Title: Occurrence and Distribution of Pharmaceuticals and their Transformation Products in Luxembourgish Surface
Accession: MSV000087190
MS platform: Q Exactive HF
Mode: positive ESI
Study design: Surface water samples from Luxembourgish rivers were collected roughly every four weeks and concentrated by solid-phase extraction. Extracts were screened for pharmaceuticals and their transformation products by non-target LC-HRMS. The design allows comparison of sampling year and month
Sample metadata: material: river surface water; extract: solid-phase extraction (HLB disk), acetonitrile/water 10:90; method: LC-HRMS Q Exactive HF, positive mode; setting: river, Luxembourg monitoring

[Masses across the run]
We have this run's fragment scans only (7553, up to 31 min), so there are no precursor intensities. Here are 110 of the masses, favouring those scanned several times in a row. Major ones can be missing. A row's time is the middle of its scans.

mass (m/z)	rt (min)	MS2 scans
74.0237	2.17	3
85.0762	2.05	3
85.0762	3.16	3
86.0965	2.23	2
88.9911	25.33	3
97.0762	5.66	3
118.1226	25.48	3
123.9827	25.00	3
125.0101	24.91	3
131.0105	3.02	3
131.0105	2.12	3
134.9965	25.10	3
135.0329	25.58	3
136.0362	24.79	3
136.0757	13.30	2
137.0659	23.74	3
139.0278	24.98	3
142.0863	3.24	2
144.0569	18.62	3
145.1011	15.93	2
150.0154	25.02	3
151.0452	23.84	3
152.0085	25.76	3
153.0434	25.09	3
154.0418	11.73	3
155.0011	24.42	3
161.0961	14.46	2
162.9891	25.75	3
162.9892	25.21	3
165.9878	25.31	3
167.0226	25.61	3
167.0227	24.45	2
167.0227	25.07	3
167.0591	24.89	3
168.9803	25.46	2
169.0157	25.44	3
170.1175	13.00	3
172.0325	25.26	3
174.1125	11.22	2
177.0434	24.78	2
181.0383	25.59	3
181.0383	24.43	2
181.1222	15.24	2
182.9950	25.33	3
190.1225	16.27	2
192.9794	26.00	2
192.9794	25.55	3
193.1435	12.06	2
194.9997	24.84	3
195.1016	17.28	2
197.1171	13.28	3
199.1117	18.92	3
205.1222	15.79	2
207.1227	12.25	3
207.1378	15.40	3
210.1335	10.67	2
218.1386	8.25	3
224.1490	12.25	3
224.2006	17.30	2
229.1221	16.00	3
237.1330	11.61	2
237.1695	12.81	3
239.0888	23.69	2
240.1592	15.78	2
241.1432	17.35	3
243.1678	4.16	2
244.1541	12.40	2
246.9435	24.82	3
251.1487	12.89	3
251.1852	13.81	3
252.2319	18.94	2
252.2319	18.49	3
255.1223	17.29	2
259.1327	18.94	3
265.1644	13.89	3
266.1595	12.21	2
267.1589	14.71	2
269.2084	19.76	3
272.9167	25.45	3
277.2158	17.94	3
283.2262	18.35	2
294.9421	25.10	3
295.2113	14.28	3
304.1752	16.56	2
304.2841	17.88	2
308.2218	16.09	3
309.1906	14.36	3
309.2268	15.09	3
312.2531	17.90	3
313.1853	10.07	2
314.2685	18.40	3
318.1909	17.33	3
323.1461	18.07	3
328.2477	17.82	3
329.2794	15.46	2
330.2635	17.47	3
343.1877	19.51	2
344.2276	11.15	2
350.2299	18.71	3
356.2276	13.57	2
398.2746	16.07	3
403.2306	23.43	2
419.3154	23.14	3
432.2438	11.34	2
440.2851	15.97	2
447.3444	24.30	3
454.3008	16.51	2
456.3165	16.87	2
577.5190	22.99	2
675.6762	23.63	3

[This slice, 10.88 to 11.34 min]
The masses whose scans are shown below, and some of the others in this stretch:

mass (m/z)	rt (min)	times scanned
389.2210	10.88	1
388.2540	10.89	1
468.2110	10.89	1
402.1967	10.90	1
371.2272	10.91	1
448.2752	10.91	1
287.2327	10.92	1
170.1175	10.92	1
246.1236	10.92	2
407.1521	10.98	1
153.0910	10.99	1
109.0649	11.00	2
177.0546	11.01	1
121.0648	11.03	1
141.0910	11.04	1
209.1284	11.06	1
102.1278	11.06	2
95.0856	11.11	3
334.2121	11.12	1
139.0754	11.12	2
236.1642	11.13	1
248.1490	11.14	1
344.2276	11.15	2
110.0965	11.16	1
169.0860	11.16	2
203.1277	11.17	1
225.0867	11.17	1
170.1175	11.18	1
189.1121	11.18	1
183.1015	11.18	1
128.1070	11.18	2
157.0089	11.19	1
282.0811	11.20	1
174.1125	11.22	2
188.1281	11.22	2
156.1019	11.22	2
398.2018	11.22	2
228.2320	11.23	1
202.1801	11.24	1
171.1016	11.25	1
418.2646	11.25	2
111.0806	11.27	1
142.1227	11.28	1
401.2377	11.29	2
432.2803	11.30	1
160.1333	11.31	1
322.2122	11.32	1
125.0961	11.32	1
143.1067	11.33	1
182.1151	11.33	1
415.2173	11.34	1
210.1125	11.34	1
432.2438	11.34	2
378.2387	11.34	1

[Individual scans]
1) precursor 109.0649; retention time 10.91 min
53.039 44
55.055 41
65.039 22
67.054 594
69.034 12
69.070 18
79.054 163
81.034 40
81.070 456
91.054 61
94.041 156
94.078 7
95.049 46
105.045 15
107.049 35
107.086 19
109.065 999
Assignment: Ion formula C7H9O+; adduct and structure open. Estimated probability 1.00.
Fragment ions: 53.039: C4H5+ (C3H4O lost); 55.055: C4H7+ (C3H2O lost); 67.054: C5H7+ (C2H2O lost); 79.054: C6H7+ (CH2O lost); 81.034: C5H5O+ (C2H4 lost); 81.070: C6H9+ (CO lost); 91.054: C7H7+ (H2O lost); 94.041: C6H6O+•; 95.049: C6H7O+ (CH2 lost); 109.065: precursor

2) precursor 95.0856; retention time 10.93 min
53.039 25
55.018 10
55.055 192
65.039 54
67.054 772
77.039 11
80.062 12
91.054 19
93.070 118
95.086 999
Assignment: Ion formula C7H11+; adduct and structure open. Estimated probability 1.00.
Fragment ions: 55.055: C4H7+ (C3H4 lost); 65.039: C5H5+ (C2H6 lost); 67.054: C5H7+ (C2H4 lost); 95.086: precursor

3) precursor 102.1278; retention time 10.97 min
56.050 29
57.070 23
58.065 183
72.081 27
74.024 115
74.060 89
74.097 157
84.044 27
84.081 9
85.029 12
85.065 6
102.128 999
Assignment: C6H16N+; most likely C6H15N as [M+H]+. No structure assigned. Estimated probability 0.99.
Fragment ions: 57.070: C4H9+ (C2H7N lost); 58.065: C3H8N+ (C3H8 lost); 72.081: C4H10N+ (C2H6 lost); 74.097: C4H12N+ (C2H4 lost); 102.128: precursor
Chance of each structure for C6H15N [M+H]+: Triethylamine, CCN(CC)CC 0.57; hexylamine, CCCCCCN 0.04; none of these 0.39

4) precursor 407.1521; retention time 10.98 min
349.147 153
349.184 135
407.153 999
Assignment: C15H28NaO11+; most likely C15H28O11 as [M+Na]+. No structure assigned. Another ion of the same compound would help confirm this. Estimated probability 0.76.
Fragment ions: 349.147: C13H26NaO9+ (C2H2O2 lost); 407.153: precursor

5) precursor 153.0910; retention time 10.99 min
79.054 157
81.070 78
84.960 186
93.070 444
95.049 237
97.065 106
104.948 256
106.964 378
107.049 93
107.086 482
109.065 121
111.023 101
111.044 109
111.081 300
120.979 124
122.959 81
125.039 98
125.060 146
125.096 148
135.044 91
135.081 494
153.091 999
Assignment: Ion formula C9H13O2+; adduct and structure open. Estimated probability 0.96.
Fragment ions: 79.054: C6H7+ (C3H6O2 lost); 81.070: C6H9+ (C3H4O2 lost); 93.070: C7H9+ (C2H4O2 lost); 95.049: C6H7O+ (C3H6O lost); 97.065: C6H9O+ (C3H4O lost); 107.049: C7H7O+ (C2H6O lost); 107.086: C8H11+ (CH2O2 lost); 109.065: C7H9O+ (C2H4O lost); 111.044: C6H7O2+ (C3H6 lost); 111.081: C7H11O+ (C2H2O lost); 125.060: C7H9O2+ (C2H4 lost); 125.096: C8H13O+ (CO lost); 135.081: C9H11O+ (H2O lost); 153.091: precursor

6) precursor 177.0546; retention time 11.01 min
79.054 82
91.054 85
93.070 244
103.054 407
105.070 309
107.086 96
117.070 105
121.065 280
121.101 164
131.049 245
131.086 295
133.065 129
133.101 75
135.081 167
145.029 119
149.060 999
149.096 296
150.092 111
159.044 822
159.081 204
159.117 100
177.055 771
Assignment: Ion formula C10H9O3+; adduct and structure open. Estimated probability 1.00.
Fragment ions: 79.054: C6H7+ (C4H2O3 lost); 91.054: C7H7+ (C3H2O3 lost); 93.070: C7H9+ (C3O3 lost); 103.054: C8H7+ (C2H2O3 lost); 105.070: C8H9+ (C2O3 lost); 121.065: C8H9O+ (C2O2 lost); 131.049: C9H7O+ (CH2O2 lost); 133.065: C9H9O+ (CO2 lost); 145.029: C9H5O2+ (CH4O lost); 149.060: C9H9O2+ (CO lost); 159.044: C10H7O2+ (H2O lost); 177.055: precursor

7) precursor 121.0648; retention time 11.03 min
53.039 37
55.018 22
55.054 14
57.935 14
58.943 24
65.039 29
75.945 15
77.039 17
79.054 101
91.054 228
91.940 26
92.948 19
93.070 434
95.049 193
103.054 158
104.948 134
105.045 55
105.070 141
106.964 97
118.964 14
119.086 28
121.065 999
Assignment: Ion formula C8H9O+; adduct and structure open. Estimated probability 1.00.
Fragment ions: 53.039: C4H5+ (C4H4O lost); 55.018: C3H3O+ (C5H6 lost); 65.039: C5H5+ (C3H4O lost); 79.054: C6H7+ (C2H2O lost); 91.054: C7H7+ (CH2O lost); 93.070: C7H9+ (CO lost); 95.049: C6H7O+ (C2H2 lost); 103.054: C8H7+ (H2O lost); 121.065: precursor

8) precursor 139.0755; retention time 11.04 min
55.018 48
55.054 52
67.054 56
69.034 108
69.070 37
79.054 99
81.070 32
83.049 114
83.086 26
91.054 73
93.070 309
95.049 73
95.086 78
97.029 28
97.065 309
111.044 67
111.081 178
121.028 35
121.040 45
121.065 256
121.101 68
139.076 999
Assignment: C8H11O2+; most likely C8H10O2 as [M+H]+. No structure assigned. Estimated probability 0.96.
Fragment ions: 55.018: C3H3O+ (C5H8O lost); 55.054: C4H7+ (C4H4O2 lost); 67.054: C5H7+ (C3H4O2 lost); 69.034: C4H5O+ (C4H6O lost); 69.070: C5H9+ (C3H2O2 lost); 79.054: C6H7+ (C2H4O2 lost); 81.070: C6H9+ (C2H2O2 lost); 83.049: C5H7O+ (C3H4O lost); 83.086: C6H11+ (C2O2 lost); 91.054: C7H7+ (CH4O2 lost); 93.070: C7H9+ (CH2O2 lost); 95.049: C6H7O+ (C2H4O lost); 95.086: C7H11+ (CO2 lost); 97.029: C5H5O2+ (C3H6 lost); 97.065: C6H9O+ (C2H2O lost); 111.044: C6H7O2+ (C2H4 lost); 111.081: C7H11O+ (CO lost); 121.065: C8H9O+ (H2O lost); 139.076: precursor

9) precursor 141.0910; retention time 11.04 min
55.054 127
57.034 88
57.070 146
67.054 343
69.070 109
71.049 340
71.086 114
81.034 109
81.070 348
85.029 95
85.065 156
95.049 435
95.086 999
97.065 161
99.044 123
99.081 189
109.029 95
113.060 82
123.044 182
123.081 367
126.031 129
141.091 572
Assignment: Ion formula C8H13O2+; adduct and structure open. Estimated probability 1.00.
Fragment ions: 55.054: C4H7+ (C4H6O2 lost); 57.034: C3H5O+ (C5H8O lost); 57.070: C4H9+ (C4H4O2 lost); 67.054: C5H7+ (C3H6O2 lost); 69.070: C5H9+ (C3H4O2 lost); 71.049: C4H7O+ (C4H6O lost); 71.086: C5H11+ (C3H2O2 lost); 81.034: C5H5O+ (C3H8O lost); 81.070: C6H9+ (C2H4O2 lost); 85.029: C4H5O2+ (C4H8 lost); 85.065: C5H9O+ (C3H4O lost); 95.049: C6H7O+ (C2H6O lost); 95.086: C7H11+ (CH2O2 lost); 97.065: C6H9O+ (C2H4O lost); 99.044: C5H7O2+ (C3H6 lost); 99.081: C6H11O+ (C2H2O lost); 113.060: C6H9O2+ (C2H4 lost); 123.081: C8H11O+ (H2O lost); 141.091: precursor

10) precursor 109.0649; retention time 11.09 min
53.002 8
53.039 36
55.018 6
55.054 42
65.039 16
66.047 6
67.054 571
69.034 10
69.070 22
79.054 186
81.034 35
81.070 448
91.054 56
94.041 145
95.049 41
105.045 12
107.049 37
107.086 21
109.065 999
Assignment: Ion formula C7H9O+; adduct and structure open. Estimated probability 1.00.
Fragment ions: 53.039: C4H5+ (C3H4O lost); 55.054: C4H7+ (C3H2O lost); 67.054: C5H7+ (C2H2O lost); 79.054: C6H7+ (CH2O lost); 81.034: C5H5O+ (C2H4 lost); 81.070: C6H9+ (CO lost); 91.054: C7H7+ (H2O lost); 94.041: C6H6O+•; 95.049: C6H7O+ (CH2 lost); 109.065: precursor

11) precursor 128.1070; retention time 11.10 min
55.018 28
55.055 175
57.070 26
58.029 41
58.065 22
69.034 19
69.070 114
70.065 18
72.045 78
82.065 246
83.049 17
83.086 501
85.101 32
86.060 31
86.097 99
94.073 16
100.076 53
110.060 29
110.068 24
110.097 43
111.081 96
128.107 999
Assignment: Ion formula C7H14NO+; adduct and structure open. Estimated probability 1.00.
Fragment ions: 55.018: C3H3O+ (C4H11N lost); 55.055: C4H7+ (C3H7NO lost); 57.070: C4H9+ (C3H5NO lost); 58.029: C2H4NO+ (C5H10 lost); 58.065: C3H8N+ (C4H6O lost); 69.070: C5H9+ (C2H5NO lost); 72.045: C3H6NO+ (C4H8 lost); 82.065: C5H8N+ (C2H6O lost); 83.086: C6H11+ (CH3NO lost); 85.101: C6H13+ (HNCO lost); 86.060: C4H8NO+ (C3H6 lost); 86.097: C5H12N+ (C2H2O lost); 100.076: C5H10NO+ (C2H4 lost); 110.097: C7H12N+ (H2O lost); 111.081: C7H11O+ (NH3 lost); 128.107: precursor

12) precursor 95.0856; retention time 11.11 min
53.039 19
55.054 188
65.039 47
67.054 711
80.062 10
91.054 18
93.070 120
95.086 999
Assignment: Ion formula C7H11+; adduct and structure open. Estimated probability 1.00.
Fragment ions: 55.054: C4H7+ (C3H4 lost); 65.039: C5H5+ (C2H6 lost); 67.054: C5H7+ (C2H4 lost); 95.086: precursor

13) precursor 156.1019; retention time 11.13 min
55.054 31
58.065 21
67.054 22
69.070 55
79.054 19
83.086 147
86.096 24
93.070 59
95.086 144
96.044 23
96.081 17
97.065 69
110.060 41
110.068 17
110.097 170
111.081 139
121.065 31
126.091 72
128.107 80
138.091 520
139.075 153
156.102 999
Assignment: Ion formula C8H14NO2+; adduct and structure open. Estimated probability 1.00.
Fragment ions: 55.054: C4H7+; 67.054: C5H7+ (C3H7NO2 lost); 69.070: C5H9+ (C3H5NO2 lost); 83.086: C6H11+ (C2H3NO2 lost); 86.096: C5H12N+ (C3H2O2 lost); 93.070: C7H9+ (CH5NO2 lost); 95.086: C7H11+ (CH3NO2 lost); 96.044: C5H6NO+ (C3H8O lost); 97.065: C6H9O+ (C2H5NO lost); 110.060: C6H8NO+ (C2H6O lost); 110.097: C7H12N+ (CH2O2 lost); 111.081: C7H11O+ (CH3NO lost); 121.065: C8H9O+ (H2O + NH3 lost); 126.091: C7H12NO+ (CH2O lost); 128.107: C7H14NO+ (CO lost); 138.091: C8H12NO+ (H2O lost); 139.075: C8H11O2+ (NH3 lost); 156.102: precursor

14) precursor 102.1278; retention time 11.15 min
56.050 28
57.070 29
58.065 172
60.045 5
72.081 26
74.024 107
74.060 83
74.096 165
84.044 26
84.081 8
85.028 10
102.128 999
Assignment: C6H16N+; most likely C6H15N as [M+H]+. No structure assigned. Estimated probability 0.99.
Fragment ions: 57.070: C4H9+ (C2H7N lost); 58.065: C3H8N+ (C3H8 lost); 72.081: C4H10N+ (C2H6 lost); 74.096: C4H12N+ (C2H4 lost); 102.128: precursor
Chance of each structure for C6H15N [M+H]+: Triethylamine, CCN(CC)CC 0.57; hexylamine, CCCCCCN 0.04; none of these 0.39

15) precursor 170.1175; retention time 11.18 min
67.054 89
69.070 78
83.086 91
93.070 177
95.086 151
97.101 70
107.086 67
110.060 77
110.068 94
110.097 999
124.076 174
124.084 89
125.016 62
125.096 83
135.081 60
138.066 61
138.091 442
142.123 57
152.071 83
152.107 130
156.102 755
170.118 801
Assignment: Ion formula C9H16NO2+; adduct and structure open. Estimated probability 0.99.
Fragment ions: 67.054: C5H7+; 69.070: C5H9+; 83.086: C6H11+ (C3H5NO2 lost); 93.070: C7H9+ (C2H7NO2 lost); 95.086: C7H11+ (C2H5NO2 lost); 97.101: C7H13+ (C2H3NO2 lost); 107.086: C8H11+ (CH5NO2 lost); 110.060: C6H8NO+ (C3H8O lost); 110.097: C7H12N+ (C2H4O2 lost); 124.076: C7H10NO+ (C2H6O lost); 125.096: C8H13O+ (CH3NO lost); 135.081: C9H11O+ (H2O + NH3 lost); 138.091: C8H12NO+ (CH4O lost); 142.123: C8H16NO+ (CO lost); 152.107: C9H14NO+ (H2O lost); 156.102: C8H14NO2+ (CH2 lost); 170.118: precursor

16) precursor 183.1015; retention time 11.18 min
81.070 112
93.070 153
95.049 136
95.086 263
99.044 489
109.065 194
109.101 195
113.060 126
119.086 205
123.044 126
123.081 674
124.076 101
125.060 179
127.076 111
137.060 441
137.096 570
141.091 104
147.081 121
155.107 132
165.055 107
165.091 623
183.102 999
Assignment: Ion formula C10H15O3+; adduct and structure open. Estimated probability 1.00.
Fragment ions: 81.070: C6H9+; 93.070: C7H9+ (C3H6O3 lost); 95.049: C6H7O+ (C4H8O2 lost); 95.086: C7H11+ (C3H4O3 lost); 99.044: C5H7O2+ (C5H8O lost); 109.065: C7H9O+ (C3H6O2 lost); 109.101: C8H13+ (C2H2O3 lost); 113.060: C6H9O2+ (C4H6O lost); 119.086: C9H11+ (CH2O2 + H2O lost); 123.044: C7H7O2+ (C3H8O lost); 123.081: C8H11O+ (C2H4O2 lost); 125.060: C7H9O2+ (C3H6O lost); 127.076: C7H11O2+ (C3H4O lost); 137.060: C8H9O2+ (C2H6O lost); 137.096: C9H13O+ (CH2O2 lost); 141.091: C8H13O2+ (C2H2O lost); 147.081: C10H11O+ (2 H2O lost); 155.107: C9H15O2+ (CO lost); 165.091: C10H13O2+ (H2O lost); 183.102: precursor

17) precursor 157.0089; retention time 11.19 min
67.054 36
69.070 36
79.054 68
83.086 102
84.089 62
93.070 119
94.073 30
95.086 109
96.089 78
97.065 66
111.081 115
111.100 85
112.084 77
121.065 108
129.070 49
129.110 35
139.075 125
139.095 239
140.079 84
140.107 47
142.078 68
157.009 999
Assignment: Not annotated.

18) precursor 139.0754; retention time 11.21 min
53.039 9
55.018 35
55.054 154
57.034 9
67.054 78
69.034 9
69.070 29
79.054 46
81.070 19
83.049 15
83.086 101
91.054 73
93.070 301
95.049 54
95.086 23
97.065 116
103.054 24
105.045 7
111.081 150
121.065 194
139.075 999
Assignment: Ion formula C8H11O2+; adduct and structure open. Estimated probability 1.00.
Fragment ions: 55.018: C3H3O+ (C5H8O lost); 55.054: C4H7+ (C4H4O2 lost); 67.054: C5H7+ (C3H4O2 lost); 69.070: C5H9+ (C3H2O2 lost); 79.054: C6H7+ (C2H4O2 lost); 81.070: C6H9+ (C2H2O2 lost); 83.049: C5H7O+ (C3H4O lost); 83.086: C6H11+ (C2O2 lost); 91.054: C7H7+ (CH4O2 lost); 93.070: C7H9+ (CH2O2 lost); 95.049: C6H7O+ (C2H4O lost); 95.086: C7H11+ (CO2 lost); 97.065: C6H9O+ (C2H2O lost); 103.054: C8H7+ (2 H2O lost); 111.081: C7H11O+ (CO lost); 121.065: C8H9O+ (H2O lost); 139.075: precursor

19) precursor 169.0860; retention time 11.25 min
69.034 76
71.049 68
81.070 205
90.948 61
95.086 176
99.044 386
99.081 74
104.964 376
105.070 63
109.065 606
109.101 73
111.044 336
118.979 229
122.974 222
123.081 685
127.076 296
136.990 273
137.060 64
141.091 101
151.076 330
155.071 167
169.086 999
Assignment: Ion formula C9H13O3+; adduct and structure open. Estimated probability 1.00.
Fragment ions: 69.034: C4H5O+; 71.049: C4H7O+ (C5H6O2 lost); 81.070: C6H9+ (C3H4O3 lost); 95.086: C7H11+ (C2H2O3 lost); 99.044: C5H7O2+ (C4H6O lost); 99.081: C6H11O+ (C3H2O2 lost); 105.070: C8H9+ (CH2O2 + H2O lost); 109.065: C7H9O+ (C2H4O2 lost); 111.044: C6H7O2+ (C3H6O lost); 123.081: C8H11O+ (CH2O2 lost); 127.076: C7H11O2+ (C2H2O lost); 137.060: C8H9O2+ (CH4O lost); 141.091: C8H13O2+ (CO lost); 151.076: C9H11O2+ (H2O lost); 155.071: C8H11O3+ (CH2 lost); 169.086: precursor
Chance of each structure for C9H12O3 [M+H]+: 3-methyl-2-(3-oxobutyl)-2H-furan-5-one, CC(=O)CCC1OC(=O)C=C1C 0.18; Epoxyoxophorone, CC1(C)CC(=O)C2OC2(C)C1=O 0.04; 2-(3-oxobutyl)cyclopentane-1,3-dione, CC(=O)CCC1C(=O)CCC1=O 0.03; CC(=O)CCC1=C(C)COC1=O (in silico) 0.03; none of these 0.72

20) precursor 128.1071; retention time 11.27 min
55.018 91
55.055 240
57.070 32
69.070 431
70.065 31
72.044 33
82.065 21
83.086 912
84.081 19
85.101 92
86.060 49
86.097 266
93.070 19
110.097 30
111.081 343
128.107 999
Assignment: Ion formula C7H14NO+; adduct and structure open. Estimated probability 1.00.
Fragment ions: 55.018: C3H3O+ (C4H11N lost); 55.055: C4H7+ (C3H7NO lost); 69.070: C5H9+ (C2H5NO lost); 83.086: C6H11+ (CH3NO lost); 85.101: C6H13+ (HNCO lost); 86.060: C4H8NO+ (C3H6 lost); 86.097: C5H12N+ (C2H2O lost); 111.081: C7H11O+ (NH3 lost); 128.107: precursor

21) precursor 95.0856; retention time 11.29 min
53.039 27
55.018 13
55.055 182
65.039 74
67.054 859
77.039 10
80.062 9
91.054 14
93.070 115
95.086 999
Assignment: Ion formula C7H11+; adduct and structure open. Estimated probability 1.00.
Fragment ions: 55.055: C4H7+ (C3H4 lost); 65.039: C5H5+ (C2H6 lost); 67.054: C5H7+ (C2H4 lost); 95.086: precursor
Chance of each structure for C7H12O [M+H-H2O]+: 2E,4Z-Heptadien-1-ol, CCC=CC=CCO 0.11; none of these 0.89

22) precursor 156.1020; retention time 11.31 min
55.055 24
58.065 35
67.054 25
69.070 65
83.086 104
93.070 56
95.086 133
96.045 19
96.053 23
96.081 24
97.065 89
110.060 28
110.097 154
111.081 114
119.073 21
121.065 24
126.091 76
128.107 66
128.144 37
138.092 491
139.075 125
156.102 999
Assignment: Ion formula C8H14NO2+; adduct and structure open. Estimated probability 1.00.
Fragment ions: 55.055: C4H7+; 58.065: C3H8N+ (C5H6O2 lost); 67.054: C5H7+ (C3H7NO2 lost); 69.070: C5H9+ (C3H5NO2 lost); 83.086: C6H11+ (C2H3NO2 lost); 93.070: C7H9+ (CH5NO2 lost); 95.086: C7H11+ (CH3NO2 lost); 96.081: C6H10N+ (C2H4O2 lost); 97.065: C6H9O+ (C2H5NO lost); 110.060: C6H8NO+ (C2H6O lost); 110.097: C7H12N+ (CH2O2 lost); 111.081: C7H11O+ (CH3NO lost); 121.065: C8H9O+ (H2O + NH3 lost); 126.091: C7H12NO+ (CH2O lost); 128.107: C7H14NO+ (CO lost); 138.092: C8H12NO+ (H2O lost); 139.075: C8H11O2+ (NH3 lost); 156.102: precursor

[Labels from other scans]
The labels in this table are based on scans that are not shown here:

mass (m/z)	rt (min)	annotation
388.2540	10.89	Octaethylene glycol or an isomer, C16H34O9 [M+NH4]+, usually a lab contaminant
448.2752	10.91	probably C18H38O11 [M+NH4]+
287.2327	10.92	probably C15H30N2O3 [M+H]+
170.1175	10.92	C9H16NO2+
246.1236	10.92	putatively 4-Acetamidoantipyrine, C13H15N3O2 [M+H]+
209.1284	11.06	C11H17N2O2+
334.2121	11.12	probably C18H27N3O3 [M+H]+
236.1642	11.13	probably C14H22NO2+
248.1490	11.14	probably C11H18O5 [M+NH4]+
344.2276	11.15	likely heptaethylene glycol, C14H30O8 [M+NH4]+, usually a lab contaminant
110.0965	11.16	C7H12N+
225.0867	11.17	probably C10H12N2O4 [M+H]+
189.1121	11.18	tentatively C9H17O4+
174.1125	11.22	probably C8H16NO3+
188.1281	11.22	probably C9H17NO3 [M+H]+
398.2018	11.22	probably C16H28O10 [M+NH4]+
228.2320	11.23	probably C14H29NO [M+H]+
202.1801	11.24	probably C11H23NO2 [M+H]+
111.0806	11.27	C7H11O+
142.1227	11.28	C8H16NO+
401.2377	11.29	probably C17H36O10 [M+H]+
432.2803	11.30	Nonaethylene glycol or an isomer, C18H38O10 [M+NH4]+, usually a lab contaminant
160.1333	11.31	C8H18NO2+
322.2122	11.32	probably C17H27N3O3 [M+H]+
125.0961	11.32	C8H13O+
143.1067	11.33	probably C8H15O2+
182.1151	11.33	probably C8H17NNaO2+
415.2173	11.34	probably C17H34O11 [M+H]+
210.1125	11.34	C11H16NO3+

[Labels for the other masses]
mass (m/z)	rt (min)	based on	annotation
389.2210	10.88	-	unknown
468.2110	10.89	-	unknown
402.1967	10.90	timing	probably [M+NH4]+ of the molecule that gives 407.1521 (C15H28O11)
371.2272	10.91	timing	probably [M+H]+ of the molecule that gives 388.2540 (Octaethylene glycol or an isomer), usually a lab contaminant
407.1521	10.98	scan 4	probably C15H28O11 [M+Na]+
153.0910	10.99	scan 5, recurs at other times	C9H13O2+ (perhaps background, or a peak's tail)
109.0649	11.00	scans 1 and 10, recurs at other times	C7H9O+ (perhaps background, or a peak's tail)
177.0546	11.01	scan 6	C10H9O3+
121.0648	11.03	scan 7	C8H9O+
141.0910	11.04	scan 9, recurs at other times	C8H13O2+ (perhaps background, or a peak's tail)
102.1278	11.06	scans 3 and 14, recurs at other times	probably C6H15N [M+H]+ (perhaps background, or a peak's tail)
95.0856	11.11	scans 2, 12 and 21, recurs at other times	C7H11+ (perhaps background, or a peak's tail)
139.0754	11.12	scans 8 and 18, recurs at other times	probably C8H10O2 [M+H]+ (perhaps background, or a peak's tail)
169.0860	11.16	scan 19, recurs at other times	C9H13O3+ (perhaps background, or a peak's tail)
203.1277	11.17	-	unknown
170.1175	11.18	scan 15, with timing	probably [M+H-H2O]+ of the molecule that gives 188.1281 (C9H17NO3)
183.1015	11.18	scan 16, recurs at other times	C10H15O3+ (perhaps background, or a peak's tail)
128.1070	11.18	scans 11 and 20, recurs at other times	C7H14NO+ (perhaps background, or a peak's tail)
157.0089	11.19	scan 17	unknown
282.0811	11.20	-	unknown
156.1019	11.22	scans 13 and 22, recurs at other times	C8H14NO2+ (perhaps background, or a peak's tail)
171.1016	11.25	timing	probably [M+H-NH3]+ of the molecule that gives 188.1281 (C9H17NO3)
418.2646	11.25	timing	probably [M+NH4]+ of the molecule that gives 401.2377 (C17H36O10)
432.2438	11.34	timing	probably [M+NH4]+ of the molecule that gives 415.2173 (C17H34O11)
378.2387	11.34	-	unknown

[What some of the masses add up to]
- At 10.89 min, 2 masses probably come from one molecule, Octaethylene glycol or an isomer (C16H34O9), usually a lab contaminant: 388.2540 [M+NH4]+ and 371.2272 [M+H]+.
- At 10.98 min, 2 masses probably come from one molecule, C15H28O11: 407.1521 [M+Na]+ and 402.1967 [M+NH4]+.
- At 11.22 min, 3 masses probably come from one molecule, C9H17NO3: 188.1281 [M+H]+, 170.1175 [M+H-H2O]+ and 171.1016 [M+H-NH3]+.
- At 11.29 min, 2 masses probably come from one molecule, C17H36O10: 401.2377 [M+H]+ and 418.2646 [M+NH4]+.
- At 11.34 min, 2 masses probably come from one molecule, C17H34O11: 415.2173 [M+H]+ and 432.2438 [M+NH4]+.